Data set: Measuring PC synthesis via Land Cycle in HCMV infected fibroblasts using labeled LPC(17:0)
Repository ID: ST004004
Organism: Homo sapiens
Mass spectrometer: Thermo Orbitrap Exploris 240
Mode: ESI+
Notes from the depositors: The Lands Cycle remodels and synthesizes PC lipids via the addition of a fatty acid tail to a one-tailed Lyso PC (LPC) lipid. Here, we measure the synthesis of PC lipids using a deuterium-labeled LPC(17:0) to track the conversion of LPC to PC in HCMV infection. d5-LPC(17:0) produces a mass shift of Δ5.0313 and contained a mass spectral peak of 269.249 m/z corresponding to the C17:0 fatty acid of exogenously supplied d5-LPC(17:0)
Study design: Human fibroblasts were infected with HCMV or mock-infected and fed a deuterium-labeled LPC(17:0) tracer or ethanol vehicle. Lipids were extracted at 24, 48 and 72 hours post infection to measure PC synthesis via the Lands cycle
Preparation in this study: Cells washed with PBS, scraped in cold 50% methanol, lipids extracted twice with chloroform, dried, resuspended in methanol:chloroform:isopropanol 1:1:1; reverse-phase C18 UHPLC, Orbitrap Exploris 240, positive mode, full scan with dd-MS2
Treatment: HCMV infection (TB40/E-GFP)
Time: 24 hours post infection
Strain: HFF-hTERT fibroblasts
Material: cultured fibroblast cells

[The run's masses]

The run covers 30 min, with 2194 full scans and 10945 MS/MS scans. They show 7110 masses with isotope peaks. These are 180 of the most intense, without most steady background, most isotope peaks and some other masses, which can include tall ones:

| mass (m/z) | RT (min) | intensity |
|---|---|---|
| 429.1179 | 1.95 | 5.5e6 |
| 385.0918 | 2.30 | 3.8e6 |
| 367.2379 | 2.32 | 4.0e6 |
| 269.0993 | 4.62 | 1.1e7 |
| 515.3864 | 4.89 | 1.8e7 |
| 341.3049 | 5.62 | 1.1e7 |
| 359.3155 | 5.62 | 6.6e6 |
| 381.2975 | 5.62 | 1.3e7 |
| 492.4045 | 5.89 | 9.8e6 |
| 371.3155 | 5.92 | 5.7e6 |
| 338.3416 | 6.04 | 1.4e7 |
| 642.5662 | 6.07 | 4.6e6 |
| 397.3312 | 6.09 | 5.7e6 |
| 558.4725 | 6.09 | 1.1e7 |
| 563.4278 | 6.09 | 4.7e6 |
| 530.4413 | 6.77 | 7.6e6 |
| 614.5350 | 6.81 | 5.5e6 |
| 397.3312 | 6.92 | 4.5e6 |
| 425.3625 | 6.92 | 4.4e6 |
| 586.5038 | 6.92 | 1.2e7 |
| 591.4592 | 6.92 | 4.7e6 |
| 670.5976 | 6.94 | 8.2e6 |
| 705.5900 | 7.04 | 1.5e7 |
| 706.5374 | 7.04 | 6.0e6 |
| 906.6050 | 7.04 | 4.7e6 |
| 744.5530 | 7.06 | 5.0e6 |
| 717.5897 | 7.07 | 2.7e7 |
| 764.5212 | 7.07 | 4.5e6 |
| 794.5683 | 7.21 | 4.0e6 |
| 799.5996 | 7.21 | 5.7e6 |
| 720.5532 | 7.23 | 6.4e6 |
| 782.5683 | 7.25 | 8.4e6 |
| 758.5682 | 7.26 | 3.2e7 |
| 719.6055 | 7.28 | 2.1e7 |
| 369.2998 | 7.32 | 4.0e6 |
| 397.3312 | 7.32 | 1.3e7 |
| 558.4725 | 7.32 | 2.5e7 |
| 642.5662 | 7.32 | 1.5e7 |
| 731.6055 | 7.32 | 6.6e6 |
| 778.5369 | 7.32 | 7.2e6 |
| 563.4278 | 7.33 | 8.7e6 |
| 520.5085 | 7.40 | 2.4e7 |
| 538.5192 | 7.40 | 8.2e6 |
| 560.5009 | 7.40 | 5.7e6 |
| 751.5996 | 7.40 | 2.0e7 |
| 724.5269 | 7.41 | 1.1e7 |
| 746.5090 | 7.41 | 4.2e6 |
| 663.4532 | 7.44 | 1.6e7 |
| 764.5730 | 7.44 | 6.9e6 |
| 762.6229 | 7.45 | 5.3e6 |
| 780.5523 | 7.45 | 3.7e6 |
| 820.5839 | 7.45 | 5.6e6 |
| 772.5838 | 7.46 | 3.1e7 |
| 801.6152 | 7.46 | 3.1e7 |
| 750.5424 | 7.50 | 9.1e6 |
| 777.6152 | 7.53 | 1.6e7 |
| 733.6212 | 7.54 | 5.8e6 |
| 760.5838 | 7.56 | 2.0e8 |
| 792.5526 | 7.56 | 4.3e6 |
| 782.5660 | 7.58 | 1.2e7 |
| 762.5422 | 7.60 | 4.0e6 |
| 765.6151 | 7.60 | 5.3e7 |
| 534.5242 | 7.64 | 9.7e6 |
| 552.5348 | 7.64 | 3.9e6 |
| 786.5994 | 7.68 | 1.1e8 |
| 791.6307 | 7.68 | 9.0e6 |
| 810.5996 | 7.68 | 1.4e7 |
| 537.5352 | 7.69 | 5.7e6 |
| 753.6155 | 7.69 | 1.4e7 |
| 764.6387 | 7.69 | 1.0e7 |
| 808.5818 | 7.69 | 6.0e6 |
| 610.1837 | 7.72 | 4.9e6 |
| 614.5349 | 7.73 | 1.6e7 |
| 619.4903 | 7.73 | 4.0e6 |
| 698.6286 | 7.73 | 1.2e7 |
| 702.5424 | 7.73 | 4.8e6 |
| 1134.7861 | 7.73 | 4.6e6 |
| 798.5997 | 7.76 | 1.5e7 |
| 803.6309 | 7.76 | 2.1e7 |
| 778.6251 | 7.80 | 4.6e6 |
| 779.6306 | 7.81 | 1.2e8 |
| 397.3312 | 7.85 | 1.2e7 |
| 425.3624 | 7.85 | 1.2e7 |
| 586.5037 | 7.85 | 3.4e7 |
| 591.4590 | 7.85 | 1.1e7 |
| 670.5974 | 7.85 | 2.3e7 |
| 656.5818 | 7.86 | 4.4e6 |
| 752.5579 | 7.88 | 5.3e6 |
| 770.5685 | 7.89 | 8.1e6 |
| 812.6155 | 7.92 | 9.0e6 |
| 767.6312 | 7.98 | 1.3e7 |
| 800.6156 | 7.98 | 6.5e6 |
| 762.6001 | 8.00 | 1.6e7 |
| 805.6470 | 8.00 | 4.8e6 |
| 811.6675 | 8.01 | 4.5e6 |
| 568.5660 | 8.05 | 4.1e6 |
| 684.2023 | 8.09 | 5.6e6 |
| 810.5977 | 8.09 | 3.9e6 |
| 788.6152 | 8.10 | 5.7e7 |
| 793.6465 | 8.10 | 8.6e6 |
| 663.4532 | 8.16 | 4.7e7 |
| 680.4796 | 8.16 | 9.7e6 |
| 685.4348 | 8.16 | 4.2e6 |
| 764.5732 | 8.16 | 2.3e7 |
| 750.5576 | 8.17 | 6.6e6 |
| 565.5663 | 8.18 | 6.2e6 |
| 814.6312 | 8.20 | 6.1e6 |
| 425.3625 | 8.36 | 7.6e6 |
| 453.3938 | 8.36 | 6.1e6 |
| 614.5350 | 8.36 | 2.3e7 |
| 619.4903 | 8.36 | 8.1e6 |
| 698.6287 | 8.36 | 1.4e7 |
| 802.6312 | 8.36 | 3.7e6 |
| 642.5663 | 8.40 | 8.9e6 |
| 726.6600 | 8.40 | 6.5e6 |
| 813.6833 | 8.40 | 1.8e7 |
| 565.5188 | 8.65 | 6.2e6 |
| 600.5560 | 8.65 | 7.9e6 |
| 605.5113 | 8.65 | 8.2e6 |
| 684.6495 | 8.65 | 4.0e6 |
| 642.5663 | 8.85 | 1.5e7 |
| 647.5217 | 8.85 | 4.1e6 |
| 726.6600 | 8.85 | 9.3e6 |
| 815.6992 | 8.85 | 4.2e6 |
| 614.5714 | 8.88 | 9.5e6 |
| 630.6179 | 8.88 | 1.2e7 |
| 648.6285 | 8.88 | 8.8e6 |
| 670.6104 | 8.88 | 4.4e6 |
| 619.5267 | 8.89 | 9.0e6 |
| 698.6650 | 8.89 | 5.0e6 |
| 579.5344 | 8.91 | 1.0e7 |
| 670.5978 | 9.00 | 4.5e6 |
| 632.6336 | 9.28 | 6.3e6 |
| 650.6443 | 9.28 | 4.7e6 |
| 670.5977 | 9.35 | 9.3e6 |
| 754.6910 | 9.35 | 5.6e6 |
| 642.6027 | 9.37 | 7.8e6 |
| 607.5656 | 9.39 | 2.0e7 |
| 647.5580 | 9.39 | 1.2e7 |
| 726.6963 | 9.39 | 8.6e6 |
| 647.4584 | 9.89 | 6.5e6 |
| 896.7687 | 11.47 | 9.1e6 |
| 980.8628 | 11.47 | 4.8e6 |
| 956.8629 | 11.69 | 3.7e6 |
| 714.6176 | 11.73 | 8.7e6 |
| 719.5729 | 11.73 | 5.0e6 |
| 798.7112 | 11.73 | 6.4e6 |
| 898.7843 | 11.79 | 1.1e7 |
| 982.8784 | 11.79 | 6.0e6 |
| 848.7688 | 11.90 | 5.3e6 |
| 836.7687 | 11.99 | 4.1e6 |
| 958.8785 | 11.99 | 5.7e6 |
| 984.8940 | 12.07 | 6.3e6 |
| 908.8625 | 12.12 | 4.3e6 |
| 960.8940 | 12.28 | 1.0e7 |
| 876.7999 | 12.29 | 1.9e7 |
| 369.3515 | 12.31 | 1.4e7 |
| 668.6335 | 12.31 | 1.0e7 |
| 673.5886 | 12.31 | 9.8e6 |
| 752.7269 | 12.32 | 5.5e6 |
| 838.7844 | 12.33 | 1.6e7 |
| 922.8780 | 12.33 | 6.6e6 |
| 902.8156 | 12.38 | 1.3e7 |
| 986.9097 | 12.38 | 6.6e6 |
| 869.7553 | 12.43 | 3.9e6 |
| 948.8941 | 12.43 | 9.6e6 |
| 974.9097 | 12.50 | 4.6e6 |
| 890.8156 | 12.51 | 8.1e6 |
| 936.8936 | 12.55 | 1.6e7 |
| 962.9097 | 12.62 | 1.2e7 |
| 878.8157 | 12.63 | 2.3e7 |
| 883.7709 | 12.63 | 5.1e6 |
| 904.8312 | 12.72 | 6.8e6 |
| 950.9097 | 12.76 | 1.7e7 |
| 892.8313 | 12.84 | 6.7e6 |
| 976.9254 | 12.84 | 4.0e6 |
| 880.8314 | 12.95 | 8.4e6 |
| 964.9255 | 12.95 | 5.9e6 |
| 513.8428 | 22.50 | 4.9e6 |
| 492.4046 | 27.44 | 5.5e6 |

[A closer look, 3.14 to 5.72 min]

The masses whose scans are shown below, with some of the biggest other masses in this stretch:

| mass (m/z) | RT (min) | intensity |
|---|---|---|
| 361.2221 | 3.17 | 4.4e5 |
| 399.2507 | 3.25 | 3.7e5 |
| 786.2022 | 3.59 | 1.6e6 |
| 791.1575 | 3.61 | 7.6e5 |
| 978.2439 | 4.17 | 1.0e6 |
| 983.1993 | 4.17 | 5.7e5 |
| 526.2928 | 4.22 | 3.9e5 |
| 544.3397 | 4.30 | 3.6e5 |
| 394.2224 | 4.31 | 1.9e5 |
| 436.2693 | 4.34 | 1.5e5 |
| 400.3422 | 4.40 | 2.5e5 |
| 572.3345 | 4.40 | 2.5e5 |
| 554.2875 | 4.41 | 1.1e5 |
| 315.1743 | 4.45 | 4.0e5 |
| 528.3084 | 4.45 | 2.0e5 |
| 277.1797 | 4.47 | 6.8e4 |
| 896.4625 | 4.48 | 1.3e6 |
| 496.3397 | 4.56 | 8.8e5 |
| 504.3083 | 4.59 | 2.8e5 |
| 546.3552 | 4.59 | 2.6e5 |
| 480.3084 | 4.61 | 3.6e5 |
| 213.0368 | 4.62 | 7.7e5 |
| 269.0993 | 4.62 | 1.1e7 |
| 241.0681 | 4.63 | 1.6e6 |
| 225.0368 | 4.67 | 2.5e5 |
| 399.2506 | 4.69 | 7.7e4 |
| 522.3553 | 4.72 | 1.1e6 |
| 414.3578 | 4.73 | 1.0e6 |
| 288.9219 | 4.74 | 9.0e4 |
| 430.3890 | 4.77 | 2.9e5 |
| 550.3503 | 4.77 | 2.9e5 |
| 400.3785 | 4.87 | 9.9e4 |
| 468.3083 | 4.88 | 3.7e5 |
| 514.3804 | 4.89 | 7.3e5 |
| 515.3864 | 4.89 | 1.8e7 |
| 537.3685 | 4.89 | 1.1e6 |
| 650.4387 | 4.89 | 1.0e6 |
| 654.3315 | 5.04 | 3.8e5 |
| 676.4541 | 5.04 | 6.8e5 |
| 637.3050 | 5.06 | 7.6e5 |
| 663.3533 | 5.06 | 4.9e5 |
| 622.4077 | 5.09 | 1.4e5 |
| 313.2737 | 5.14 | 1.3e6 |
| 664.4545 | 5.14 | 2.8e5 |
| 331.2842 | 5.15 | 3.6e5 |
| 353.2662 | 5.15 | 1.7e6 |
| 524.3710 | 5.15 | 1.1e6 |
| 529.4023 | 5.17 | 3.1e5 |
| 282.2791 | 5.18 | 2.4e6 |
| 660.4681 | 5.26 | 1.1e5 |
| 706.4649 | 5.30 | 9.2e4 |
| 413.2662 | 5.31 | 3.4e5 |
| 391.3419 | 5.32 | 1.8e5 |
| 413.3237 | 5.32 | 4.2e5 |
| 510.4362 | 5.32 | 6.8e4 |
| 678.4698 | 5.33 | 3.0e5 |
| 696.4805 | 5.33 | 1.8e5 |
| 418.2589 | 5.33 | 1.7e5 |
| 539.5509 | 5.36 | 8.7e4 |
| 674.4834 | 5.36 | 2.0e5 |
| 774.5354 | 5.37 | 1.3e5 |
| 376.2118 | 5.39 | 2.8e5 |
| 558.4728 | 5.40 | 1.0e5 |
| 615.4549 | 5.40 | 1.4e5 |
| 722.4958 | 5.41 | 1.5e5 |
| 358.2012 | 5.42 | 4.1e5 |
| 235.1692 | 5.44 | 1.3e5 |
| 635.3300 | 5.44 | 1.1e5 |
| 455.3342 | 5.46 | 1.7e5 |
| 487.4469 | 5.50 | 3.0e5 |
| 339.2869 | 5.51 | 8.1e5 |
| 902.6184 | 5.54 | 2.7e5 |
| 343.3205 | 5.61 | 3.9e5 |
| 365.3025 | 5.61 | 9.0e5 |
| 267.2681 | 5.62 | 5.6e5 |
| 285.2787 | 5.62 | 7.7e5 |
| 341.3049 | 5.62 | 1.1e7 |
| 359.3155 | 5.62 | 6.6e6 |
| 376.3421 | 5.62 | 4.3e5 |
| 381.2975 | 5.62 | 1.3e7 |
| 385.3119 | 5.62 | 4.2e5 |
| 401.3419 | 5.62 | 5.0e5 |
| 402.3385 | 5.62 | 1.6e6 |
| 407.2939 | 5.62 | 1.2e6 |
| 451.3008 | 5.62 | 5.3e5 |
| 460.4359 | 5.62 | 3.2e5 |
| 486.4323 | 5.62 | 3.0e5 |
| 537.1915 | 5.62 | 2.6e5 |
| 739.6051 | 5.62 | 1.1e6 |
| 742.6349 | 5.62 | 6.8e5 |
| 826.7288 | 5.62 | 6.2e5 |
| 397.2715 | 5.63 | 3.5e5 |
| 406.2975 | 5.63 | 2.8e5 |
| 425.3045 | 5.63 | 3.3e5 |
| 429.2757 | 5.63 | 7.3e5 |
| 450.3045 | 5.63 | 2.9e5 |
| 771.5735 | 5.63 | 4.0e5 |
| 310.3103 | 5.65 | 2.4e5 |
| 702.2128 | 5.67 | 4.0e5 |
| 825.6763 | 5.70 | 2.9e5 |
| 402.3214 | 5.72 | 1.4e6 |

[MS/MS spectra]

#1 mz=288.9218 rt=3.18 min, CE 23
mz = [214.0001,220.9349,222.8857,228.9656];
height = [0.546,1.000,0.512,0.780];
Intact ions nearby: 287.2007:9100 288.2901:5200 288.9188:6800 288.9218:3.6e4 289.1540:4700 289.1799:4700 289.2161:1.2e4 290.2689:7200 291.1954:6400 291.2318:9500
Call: Reads as inorganic or metal-containing ion.

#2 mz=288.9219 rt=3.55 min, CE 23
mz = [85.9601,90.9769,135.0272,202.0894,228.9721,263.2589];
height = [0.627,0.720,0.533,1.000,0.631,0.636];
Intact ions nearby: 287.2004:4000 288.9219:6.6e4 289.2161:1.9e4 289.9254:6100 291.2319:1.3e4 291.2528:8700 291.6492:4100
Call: Reads as inorganic or metal-containing ion. A better scan would help confirm this.

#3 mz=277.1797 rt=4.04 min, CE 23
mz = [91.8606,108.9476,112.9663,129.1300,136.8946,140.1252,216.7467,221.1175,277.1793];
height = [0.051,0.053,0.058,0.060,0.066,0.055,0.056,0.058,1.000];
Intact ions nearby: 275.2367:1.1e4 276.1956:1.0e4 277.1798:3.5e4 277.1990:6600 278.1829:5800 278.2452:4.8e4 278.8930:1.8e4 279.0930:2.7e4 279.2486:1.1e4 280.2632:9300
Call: Best ion formula, uncertain: C17H25O3+. A better scan would help confirm this.

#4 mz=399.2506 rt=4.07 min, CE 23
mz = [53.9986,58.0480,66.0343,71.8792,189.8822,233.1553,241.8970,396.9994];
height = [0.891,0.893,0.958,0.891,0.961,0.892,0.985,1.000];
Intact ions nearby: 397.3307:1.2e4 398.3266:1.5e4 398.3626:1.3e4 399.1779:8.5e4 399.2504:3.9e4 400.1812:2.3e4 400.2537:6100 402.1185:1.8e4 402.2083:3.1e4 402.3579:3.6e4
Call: Best ion formula, uncertain: C18H40O7P+. A better scan would help confirm this. The spectrum may be mixed.

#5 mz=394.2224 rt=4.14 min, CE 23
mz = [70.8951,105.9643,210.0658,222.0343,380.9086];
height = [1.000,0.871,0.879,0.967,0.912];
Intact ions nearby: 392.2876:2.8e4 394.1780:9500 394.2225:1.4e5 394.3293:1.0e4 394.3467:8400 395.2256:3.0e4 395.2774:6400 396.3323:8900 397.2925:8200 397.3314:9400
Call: Best ion formula, uncertain: C21H32NO6+. This ion alone may not settle the call. Some main peaks are unassigned, so the spectrum may be mixed.

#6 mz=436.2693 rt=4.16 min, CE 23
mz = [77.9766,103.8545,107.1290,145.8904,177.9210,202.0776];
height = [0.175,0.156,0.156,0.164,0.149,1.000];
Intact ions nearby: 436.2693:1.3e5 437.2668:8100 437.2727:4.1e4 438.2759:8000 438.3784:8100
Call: Best ion formula, uncertain: C24H38NO6+. A better scan would help confirm this.
Fragment ions: m/z 202.0776 C16H10+•

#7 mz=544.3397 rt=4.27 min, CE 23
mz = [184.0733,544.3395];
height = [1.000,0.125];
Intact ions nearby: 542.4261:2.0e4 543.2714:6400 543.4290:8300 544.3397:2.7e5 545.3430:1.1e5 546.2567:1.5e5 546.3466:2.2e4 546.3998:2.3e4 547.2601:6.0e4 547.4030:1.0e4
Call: Level 3: LPC 20:4 | C28H50NO7P | [M+H]+.
Fragment ions: m/z 544.3395 C28H51NO7P+ precursor; m/z 184.0733 C5H15NO4P+

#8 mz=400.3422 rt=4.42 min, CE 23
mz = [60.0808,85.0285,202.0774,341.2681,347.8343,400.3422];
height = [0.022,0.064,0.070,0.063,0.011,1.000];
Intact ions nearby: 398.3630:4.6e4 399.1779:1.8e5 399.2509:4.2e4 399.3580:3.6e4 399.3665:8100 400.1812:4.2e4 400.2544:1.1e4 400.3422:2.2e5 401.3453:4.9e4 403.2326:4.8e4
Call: Level 3: CAR 16:0 | C23H45NO4 | [M+H]+.
Fragment ions: m/z 400.3422 C23H46NO4+ precursor; m/z 341.2681 C20H37O4+; m/z 85.0285 C4H5O2+; m/z 60.0808 C3H10N+

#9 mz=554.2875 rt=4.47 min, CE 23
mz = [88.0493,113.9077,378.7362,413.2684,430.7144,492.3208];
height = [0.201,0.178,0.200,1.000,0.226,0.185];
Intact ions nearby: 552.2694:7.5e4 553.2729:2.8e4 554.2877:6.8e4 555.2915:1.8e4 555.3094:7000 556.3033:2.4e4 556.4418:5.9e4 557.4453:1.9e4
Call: Precursor loses C2H8NO4P to 413.2684. Candidate ion formulas, none certain: C28H45NO8P+ 0.10.

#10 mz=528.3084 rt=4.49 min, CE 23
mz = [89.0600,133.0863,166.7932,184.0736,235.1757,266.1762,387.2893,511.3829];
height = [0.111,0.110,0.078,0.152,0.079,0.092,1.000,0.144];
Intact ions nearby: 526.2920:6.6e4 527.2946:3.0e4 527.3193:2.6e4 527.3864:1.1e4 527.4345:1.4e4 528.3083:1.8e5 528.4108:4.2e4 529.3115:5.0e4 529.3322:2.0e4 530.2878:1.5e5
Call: Best ion formula, uncertain: C27H47NO7P+.
Fragment ions: m/z 387.2893 C25H39O3+; m/z 184.0736 C5H15NO4P+

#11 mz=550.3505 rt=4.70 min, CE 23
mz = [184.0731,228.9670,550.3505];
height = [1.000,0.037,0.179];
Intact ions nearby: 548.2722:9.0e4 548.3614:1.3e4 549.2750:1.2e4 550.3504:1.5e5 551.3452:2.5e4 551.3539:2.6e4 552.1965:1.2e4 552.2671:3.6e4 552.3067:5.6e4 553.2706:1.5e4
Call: Ion formula C27H53NO8P+; adduct and structure open. Likely class: Glycerophospholipids.
Fragment ions: m/z 550.3505 C27H53NO8P+ precursor; m/z 184.0731 C5H15NO4P+
Possible structures (probability): CCCCCCCCC=CCCCCCCCC(=O)OCC(COP(=O)(O)OCC[N+](C)(C)C)OC=O as [M+H]+ 0.10; CCCCCCCCC=CCCCCCCCC(=O)OC(COC=O)COP(=O)(O)OCC[N+](C)(C)C as [M]+ 0.07; not listed 0.83

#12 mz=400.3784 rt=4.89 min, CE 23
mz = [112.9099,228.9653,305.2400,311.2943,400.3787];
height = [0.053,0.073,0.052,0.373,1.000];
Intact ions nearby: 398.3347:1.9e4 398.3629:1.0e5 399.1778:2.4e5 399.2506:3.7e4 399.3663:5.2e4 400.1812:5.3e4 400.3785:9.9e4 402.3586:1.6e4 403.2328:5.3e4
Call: Ion formula C24H50NO3+; adduct and structure open.
Fragment ions: m/z 400.3787 C24H50NO3+ precursor; m/z 311.2943 C20H39O2+
Possible structures for C24H50NO3 [M]+ (probability): 2-hydroxyethyl-dimethyl-(2-octadecanoyloxyethyl)azanium, CCCCCCCCCCCCCCCCCC(=O)OCC[N+](C)(C)CCO 0.15; not listed 0.85

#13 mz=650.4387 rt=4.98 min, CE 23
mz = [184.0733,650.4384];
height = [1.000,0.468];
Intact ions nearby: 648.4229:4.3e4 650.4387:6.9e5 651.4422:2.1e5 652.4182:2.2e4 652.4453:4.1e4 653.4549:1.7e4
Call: Ion formula C33H65NO9P+; adduct and structure open.
Fragment ions: m/z 650.4384 C33H65NO9P+ precursor; m/z 184.0733 C5H15NO4P+

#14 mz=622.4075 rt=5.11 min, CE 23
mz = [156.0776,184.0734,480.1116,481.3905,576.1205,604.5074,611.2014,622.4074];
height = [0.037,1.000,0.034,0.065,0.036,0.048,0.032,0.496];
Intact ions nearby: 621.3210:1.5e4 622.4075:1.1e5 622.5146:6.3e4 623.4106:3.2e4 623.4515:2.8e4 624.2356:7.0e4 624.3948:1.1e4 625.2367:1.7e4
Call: Ion formula C31H61NO9P+; adduct and structure open.
Fragment ions: m/z 622.4074 C31H61NO9P+ precursor; m/z 184.0734 C5H15NO4P+

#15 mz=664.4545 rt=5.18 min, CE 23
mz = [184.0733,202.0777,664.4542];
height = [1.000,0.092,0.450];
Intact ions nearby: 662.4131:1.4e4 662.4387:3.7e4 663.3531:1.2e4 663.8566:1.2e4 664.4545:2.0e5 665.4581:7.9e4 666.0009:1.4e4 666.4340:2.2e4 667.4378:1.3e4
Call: Ion formula C34H67NO9P+; adduct and structure open.
Fragment ions: m/z 664.4542 C34H67NO9P+ precursor; m/z 184.0733 C5H15NO4P+

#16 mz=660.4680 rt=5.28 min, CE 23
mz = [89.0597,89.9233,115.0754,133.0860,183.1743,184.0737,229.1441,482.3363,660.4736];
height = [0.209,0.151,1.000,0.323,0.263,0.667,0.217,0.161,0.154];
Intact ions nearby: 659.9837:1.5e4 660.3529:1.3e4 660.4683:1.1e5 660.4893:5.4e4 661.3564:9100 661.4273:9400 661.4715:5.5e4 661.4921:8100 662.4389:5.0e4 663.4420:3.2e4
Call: Unknown.

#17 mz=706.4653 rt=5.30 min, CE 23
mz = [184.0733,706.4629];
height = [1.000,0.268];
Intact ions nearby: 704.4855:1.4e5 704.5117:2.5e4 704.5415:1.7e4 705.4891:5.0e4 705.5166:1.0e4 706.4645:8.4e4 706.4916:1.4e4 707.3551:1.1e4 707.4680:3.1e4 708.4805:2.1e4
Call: C36H69NO10P+; most likely C36H68NO10P as [M+H]+. No structure assigned. Likely class: Glycerophospholipids.
Fragment ions: m/z 706.4629 C36H69NO10P+ precursor; m/z 184.0733 C5H15NO4P+

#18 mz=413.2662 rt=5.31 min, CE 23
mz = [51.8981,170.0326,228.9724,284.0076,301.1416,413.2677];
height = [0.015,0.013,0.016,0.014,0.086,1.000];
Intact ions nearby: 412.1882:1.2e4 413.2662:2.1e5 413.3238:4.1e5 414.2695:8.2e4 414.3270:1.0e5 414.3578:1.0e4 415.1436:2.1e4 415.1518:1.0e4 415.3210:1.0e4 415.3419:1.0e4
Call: C24H38NaO4+; most likely C24H38O4 as [M+Na]+. No structure assigned. Likely class: Benzene and substituted derivatives. The spectrum may be mixed.
Fragment ions: m/z 413.2677 C24H38NaO4+ precursor; m/z 301.1416 C16H22NaO4+

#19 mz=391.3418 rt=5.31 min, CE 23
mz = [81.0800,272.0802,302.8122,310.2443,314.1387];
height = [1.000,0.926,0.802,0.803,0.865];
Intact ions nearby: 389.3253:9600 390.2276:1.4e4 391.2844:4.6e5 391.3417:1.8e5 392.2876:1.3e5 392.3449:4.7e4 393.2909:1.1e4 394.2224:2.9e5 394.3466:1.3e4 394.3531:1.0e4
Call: Ion formula C22H47O5+; adduct and structure open. A better scan would help confirm this. Some main peaks are unassigned, so the spectrum may be mixed. The spectrum may be mixed.

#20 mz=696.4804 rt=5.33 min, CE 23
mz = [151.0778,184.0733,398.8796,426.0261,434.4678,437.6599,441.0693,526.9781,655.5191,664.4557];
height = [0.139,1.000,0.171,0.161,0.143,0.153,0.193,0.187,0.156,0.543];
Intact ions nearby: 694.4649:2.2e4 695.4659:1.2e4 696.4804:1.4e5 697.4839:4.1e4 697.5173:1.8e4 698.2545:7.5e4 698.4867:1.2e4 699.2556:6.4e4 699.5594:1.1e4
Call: Best ion formula, uncertain: C35H71NO10P+.

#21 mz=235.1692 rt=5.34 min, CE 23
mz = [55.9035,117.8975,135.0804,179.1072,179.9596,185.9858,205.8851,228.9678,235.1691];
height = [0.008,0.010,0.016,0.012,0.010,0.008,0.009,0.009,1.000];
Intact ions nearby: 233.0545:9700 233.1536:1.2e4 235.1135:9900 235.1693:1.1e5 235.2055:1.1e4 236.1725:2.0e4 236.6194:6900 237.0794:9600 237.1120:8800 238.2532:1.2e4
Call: Best ion formula, uncertain: C15H23O2+.

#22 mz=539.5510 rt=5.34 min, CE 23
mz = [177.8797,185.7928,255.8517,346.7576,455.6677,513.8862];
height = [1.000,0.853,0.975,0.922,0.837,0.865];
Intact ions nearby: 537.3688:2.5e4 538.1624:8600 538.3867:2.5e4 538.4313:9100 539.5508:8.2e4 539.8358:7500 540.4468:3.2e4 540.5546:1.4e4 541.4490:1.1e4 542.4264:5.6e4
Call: Reads as inorganic or metal-containing ion.

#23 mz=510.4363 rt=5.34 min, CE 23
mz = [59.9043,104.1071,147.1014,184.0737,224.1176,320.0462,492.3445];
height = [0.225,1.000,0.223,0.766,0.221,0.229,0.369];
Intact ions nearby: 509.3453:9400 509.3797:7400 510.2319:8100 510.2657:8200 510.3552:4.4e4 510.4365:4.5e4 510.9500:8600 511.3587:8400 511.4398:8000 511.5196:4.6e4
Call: Unknown. The spectrum may be mixed.

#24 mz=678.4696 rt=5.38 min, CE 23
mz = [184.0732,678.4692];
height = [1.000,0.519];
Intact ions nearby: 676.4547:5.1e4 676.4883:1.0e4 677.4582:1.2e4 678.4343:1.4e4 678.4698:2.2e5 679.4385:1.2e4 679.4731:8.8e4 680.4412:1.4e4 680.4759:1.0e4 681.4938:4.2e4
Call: Best ion formula, uncertain: C35H69NO9P+.
Fragment ions: m/z 678.4692 C35H69NO9P+ precursor; m/z 184.0732 C5H15NO4P+

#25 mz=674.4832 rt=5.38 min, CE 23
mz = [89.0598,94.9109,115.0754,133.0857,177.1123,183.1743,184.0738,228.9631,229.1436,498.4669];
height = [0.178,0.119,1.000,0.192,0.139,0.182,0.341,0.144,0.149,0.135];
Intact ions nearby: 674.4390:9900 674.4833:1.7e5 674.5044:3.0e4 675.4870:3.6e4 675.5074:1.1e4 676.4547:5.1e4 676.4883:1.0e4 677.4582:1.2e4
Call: Not annotated.

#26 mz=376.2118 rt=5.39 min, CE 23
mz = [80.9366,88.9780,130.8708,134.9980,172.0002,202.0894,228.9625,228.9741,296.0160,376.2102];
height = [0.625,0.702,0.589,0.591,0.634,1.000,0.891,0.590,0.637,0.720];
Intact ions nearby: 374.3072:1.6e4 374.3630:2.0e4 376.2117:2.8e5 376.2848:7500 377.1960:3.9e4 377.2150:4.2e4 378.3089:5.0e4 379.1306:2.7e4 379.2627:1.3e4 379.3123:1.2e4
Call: Best ion formula, uncertain: C21H30NO5+. This ion alone may not settle the call. Some main peaks are unassigned, so the spectrum may be mixed.

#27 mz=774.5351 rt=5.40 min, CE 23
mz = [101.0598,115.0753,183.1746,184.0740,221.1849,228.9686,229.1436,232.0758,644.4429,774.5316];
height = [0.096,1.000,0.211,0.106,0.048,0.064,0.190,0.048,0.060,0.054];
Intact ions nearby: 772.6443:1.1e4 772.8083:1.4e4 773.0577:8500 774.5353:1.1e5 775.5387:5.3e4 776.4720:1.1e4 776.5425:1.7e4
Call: Not annotated.

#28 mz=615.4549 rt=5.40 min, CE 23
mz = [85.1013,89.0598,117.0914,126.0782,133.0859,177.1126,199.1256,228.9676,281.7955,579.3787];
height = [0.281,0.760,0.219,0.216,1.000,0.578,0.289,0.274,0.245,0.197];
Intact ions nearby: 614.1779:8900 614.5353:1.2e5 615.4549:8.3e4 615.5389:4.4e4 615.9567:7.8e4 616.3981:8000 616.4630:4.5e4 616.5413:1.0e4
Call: Unassigned. The spectrum may be mixed.

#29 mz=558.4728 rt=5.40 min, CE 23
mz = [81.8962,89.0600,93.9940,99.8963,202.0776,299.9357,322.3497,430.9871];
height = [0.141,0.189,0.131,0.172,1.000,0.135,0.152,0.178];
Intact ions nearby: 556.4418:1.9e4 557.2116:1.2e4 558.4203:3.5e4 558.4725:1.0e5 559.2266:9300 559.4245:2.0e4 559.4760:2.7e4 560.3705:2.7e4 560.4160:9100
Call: Ion formula C32H64NO6+; adduct and structure open. A better scan would help confirm this.

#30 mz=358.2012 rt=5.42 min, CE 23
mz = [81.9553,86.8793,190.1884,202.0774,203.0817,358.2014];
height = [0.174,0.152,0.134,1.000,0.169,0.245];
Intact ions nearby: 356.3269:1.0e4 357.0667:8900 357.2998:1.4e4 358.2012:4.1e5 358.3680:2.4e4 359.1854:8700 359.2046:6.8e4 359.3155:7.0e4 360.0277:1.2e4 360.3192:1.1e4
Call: Best ion formula, uncertain: C21H28NO4+. A better scan would help confirm this.

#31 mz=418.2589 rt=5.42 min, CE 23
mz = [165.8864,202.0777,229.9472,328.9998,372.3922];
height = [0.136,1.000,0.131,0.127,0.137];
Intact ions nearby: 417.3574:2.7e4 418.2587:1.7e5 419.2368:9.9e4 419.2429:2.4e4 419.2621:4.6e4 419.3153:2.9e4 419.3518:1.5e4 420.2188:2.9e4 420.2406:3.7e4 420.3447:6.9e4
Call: Candidate ion formulas, none certain: C24H36NO5+ 0.17.

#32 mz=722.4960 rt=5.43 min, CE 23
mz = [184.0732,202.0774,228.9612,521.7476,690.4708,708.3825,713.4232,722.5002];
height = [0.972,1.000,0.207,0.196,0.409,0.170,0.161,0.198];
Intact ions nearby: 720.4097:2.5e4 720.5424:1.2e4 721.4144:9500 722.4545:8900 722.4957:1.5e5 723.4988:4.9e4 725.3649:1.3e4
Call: Best ion formula, uncertain: C37H73NO10P+.
Fragment ions: m/z 722.5002 C37H73NO10P+ precursor; m/z 690.4708 C36H69NO9P+; m/z 184.0732 C5H15NO4P+

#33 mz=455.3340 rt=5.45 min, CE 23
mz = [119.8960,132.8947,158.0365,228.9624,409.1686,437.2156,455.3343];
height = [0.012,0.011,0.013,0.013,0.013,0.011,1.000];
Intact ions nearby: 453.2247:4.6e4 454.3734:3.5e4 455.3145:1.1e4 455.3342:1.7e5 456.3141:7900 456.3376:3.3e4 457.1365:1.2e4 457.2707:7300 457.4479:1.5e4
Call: Best ion formula, uncertain: C30H45O3+. What was isolated is the M+2 isotope of that ion.

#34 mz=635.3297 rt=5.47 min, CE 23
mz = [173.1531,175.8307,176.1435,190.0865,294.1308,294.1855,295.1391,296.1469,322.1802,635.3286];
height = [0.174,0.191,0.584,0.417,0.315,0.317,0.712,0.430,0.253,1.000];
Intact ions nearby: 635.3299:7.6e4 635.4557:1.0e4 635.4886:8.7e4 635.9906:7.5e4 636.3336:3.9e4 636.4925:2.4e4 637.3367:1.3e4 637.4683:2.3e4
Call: Candidate ion formulas, none certain: C34H48N2NaO8+ 0.16. The spectrum may be mixed.

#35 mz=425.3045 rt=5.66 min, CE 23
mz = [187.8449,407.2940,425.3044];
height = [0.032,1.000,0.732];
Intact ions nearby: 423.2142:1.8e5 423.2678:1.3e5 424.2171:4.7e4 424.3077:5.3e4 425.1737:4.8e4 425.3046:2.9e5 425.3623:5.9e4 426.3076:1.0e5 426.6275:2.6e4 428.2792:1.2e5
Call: Ion formula C28H41O3+; adduct and structure open.
Fragment ions: m/z 425.3044 C28H41O3+ precursor; m/z 407.2940 C28H39O2+
Possible structures for C28H40O3 [M+H]+ (probability): 9alpha,11alpha-dihydroxyergosta-4,6,8(14),22-tetraen-3-one, CC(C)C(C)C=CC(C)C1CCC2=C3C=CC4=CC(=O)CCC4(C)C3(O)C(O)CC21C 0.15; 9alpha,15alpha-dihydroxyergosta-4,6,8(14),22-tetraene-3-one, CC(C)C(C)C=CC(C)C1CC(O)C2=C3C=CC4=CC(=O)CCC4(C)C3(O)CCC21C 0.06; not listed 0.79

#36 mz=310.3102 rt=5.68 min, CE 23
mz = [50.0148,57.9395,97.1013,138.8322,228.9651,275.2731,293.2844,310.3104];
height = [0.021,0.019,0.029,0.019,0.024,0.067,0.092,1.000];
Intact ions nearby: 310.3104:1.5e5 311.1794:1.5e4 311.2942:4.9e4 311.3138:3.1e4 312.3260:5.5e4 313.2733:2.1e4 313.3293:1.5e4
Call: Ion formula C20H40NO+; adduct and structure open.
Fragment ions: m/z 310.3104 C20H40NO+ precursor; m/z 293.2844 C20H37O+; m/z 275.2731 C20H35+; m/z 97.1013 C7H13+; m/z 50.0148 C4H2+•

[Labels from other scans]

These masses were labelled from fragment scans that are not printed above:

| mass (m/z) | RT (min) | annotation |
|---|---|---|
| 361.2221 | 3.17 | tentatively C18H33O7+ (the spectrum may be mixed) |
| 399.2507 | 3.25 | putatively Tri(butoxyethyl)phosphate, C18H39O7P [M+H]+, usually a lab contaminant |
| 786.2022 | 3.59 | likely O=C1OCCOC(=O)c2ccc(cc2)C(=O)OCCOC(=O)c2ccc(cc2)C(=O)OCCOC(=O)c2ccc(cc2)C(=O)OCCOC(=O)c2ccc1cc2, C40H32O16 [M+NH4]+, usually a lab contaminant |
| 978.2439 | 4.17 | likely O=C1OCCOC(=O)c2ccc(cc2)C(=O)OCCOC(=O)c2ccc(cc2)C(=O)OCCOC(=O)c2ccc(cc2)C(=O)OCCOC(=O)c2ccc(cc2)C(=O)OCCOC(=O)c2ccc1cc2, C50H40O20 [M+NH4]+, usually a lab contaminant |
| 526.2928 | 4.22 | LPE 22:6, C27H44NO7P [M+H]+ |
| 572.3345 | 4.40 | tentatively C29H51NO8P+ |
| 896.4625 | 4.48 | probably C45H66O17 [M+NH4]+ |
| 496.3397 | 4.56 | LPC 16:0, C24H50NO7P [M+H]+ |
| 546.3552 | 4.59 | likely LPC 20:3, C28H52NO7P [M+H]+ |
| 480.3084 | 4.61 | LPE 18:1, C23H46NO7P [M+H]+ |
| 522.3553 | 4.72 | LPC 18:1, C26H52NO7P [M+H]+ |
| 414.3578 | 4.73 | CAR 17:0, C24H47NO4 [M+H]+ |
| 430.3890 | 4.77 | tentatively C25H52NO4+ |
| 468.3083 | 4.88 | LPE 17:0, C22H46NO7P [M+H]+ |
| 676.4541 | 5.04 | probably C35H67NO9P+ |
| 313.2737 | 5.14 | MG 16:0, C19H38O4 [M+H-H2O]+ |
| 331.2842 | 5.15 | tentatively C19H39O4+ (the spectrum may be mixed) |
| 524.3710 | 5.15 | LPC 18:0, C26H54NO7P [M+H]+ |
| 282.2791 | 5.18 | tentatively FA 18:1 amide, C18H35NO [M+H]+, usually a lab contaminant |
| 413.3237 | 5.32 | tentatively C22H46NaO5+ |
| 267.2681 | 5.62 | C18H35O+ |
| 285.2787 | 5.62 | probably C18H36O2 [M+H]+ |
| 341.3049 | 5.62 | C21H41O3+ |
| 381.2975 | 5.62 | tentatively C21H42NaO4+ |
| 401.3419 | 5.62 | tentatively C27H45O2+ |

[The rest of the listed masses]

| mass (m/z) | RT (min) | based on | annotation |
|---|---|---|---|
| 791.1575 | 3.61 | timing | probably [M+Na]+ of the molecule that gives 786.2022 (C40H32O16), usually a lab contaminant |
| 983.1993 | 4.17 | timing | probably [M+Na]+ of the molecule that gives 978.2439 (C50H40O20), usually a lab contaminant |
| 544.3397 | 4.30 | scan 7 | LPC 20:4, C28H50NO7P [M+H]+ |
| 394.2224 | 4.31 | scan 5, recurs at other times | tentatively C21H32NO6+ (the spectrum may be mixed) (perhaps background, or a peak's tail) |
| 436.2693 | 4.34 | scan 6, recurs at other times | tentatively C24H38NO6+ (perhaps background, or a peak's tail) |
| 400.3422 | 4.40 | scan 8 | CAR 16:0, C23H45NO4 [M+H]+ |
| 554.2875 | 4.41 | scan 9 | unlabelled |
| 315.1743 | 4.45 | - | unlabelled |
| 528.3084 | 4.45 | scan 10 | tentatively C27H47NO7P+ |
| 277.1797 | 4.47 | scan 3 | tentatively C17H25O3+ |
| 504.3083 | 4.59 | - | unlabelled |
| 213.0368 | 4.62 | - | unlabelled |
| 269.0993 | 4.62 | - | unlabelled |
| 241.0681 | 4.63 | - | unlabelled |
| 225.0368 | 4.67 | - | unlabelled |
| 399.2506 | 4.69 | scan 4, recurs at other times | tentatively C18H40O7P+ (the spectrum may be mixed) (perhaps background, or a peak's tail) |
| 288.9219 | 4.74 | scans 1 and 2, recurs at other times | probably an inorganic or metal-containing ion (perhaps background, or a peak's tail) |
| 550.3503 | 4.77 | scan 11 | C27H53NO8P+ |
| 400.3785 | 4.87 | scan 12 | C24H50NO3+ |
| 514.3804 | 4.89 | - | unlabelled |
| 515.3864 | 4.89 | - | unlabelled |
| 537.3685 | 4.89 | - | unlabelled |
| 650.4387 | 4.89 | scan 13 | C33H65NO9P+ |
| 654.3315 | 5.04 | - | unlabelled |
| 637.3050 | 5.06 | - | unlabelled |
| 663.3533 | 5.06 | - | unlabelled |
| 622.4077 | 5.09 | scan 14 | C31H61NO9P+ |
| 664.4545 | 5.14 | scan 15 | C34H67NO9P+ |
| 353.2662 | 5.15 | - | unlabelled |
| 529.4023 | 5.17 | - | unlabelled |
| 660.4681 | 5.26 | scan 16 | unlabelled |
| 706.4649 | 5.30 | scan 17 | probably C36H68NO10P [M+H]+ |
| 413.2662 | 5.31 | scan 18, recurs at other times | probably C24H38O4 [M+Na]+ (the spectrum may be mixed) (perhaps background, or a peak's tail) |
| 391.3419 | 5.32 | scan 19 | probably C22H47O5+ (the spectrum may be mixed) |
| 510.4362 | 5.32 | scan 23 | unlabelled |
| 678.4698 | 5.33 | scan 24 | tentatively C35H69NO9P+ |
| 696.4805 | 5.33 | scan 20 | tentatively C35H71NO10P+ |
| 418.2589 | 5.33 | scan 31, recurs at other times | unlabelled (perhaps background, or a peak's tail) |
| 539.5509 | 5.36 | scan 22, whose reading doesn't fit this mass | unlabelled |
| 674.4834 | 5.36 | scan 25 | unlabelled |
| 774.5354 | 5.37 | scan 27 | unlabelled |
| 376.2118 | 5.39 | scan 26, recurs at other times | tentatively C21H30NO5+ (the spectrum may be mixed) (perhaps background, or a peak's tail) |
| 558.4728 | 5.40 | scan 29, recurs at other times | probably C32H64NO6+ (perhaps background, or a peak's tail) |
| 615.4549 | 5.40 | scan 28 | unlabelled |
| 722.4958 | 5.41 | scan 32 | tentatively C37H73NO10P+ |
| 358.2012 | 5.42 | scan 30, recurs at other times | tentatively C21H28NO4+ (perhaps background, or a peak's tail) |
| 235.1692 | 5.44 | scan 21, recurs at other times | tentatively C15H23O2+ (perhaps background, or a peak's tail) |
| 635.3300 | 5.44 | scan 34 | unlabelled |
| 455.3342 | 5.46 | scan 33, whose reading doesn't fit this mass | unlabelled |
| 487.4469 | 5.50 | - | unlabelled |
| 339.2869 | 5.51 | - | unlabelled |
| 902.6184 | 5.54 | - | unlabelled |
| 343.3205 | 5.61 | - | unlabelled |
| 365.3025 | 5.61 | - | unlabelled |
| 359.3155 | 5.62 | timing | probably [M+H]+ of the molecule that gives 381.2975 (tentatively C21H42O4) |
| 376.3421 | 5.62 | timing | probably [M+NH4]+ of the molecule that gives 381.2975 (tentatively C21H42O4) |
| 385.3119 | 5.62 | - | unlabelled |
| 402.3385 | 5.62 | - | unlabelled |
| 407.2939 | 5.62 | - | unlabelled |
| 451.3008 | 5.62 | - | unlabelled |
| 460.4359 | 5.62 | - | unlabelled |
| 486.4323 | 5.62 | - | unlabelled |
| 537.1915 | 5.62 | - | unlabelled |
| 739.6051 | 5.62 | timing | probably [2M+Na]+ of the molecule that gives 381.2975 (tentatively C21H42O4) |
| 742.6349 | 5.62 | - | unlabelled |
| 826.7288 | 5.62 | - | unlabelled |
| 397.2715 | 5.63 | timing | probably [M+K]+ of the molecule that gives 381.2975 (tentatively C21H42O4) |
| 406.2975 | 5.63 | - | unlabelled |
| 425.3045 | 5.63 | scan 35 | C28H41O3+ |
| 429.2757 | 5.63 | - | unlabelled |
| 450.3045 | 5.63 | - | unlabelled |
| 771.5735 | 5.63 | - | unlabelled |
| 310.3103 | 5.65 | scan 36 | C20H40NO+ |
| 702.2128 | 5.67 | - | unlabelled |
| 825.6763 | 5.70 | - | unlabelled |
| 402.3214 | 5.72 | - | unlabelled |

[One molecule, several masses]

- At 3.59 min, 2 masses probably come from one molecule, likely O=C1OCCOC(=O)c2ccc(cc2)C(=O)OCCOC(=O)c2ccc(cc2)C(=O)OCCOC(=O)c2ccc(cc2)C(=O)OCCOC(=O)c2ccc1cc2 (C40H32O16), usually a lab contaminant: 786.2022 [M+NH4]+ and 791.1575 [M+Na]+.
- At 4.17 min, 2 masses probably come from one molecule, likely O=C1OCCOC(=O)c2ccc(cc2)C(=O)OCCOC(=O)c2ccc(cc2)C(=O)OCCOC(=O)c2ccc(cc2)C(=O)OCCOC(=O)c2ccc(cc2)C(=O)OCCOC(=O)c2ccc1cc2 (C50H40O20), usually a lab contaminant: 978.2439 [M+NH4]+ and 983.1993 [M+Na]+.
- At 5.62 min, 5 masses probably come from one molecule, C21H42O4: 381.2975 [M+Na]+, 359.3155 [M+H]+, 376.3421 [M+NH4]+, 397.2715 [M+K]+ and 739.6051 [2M+Na]+.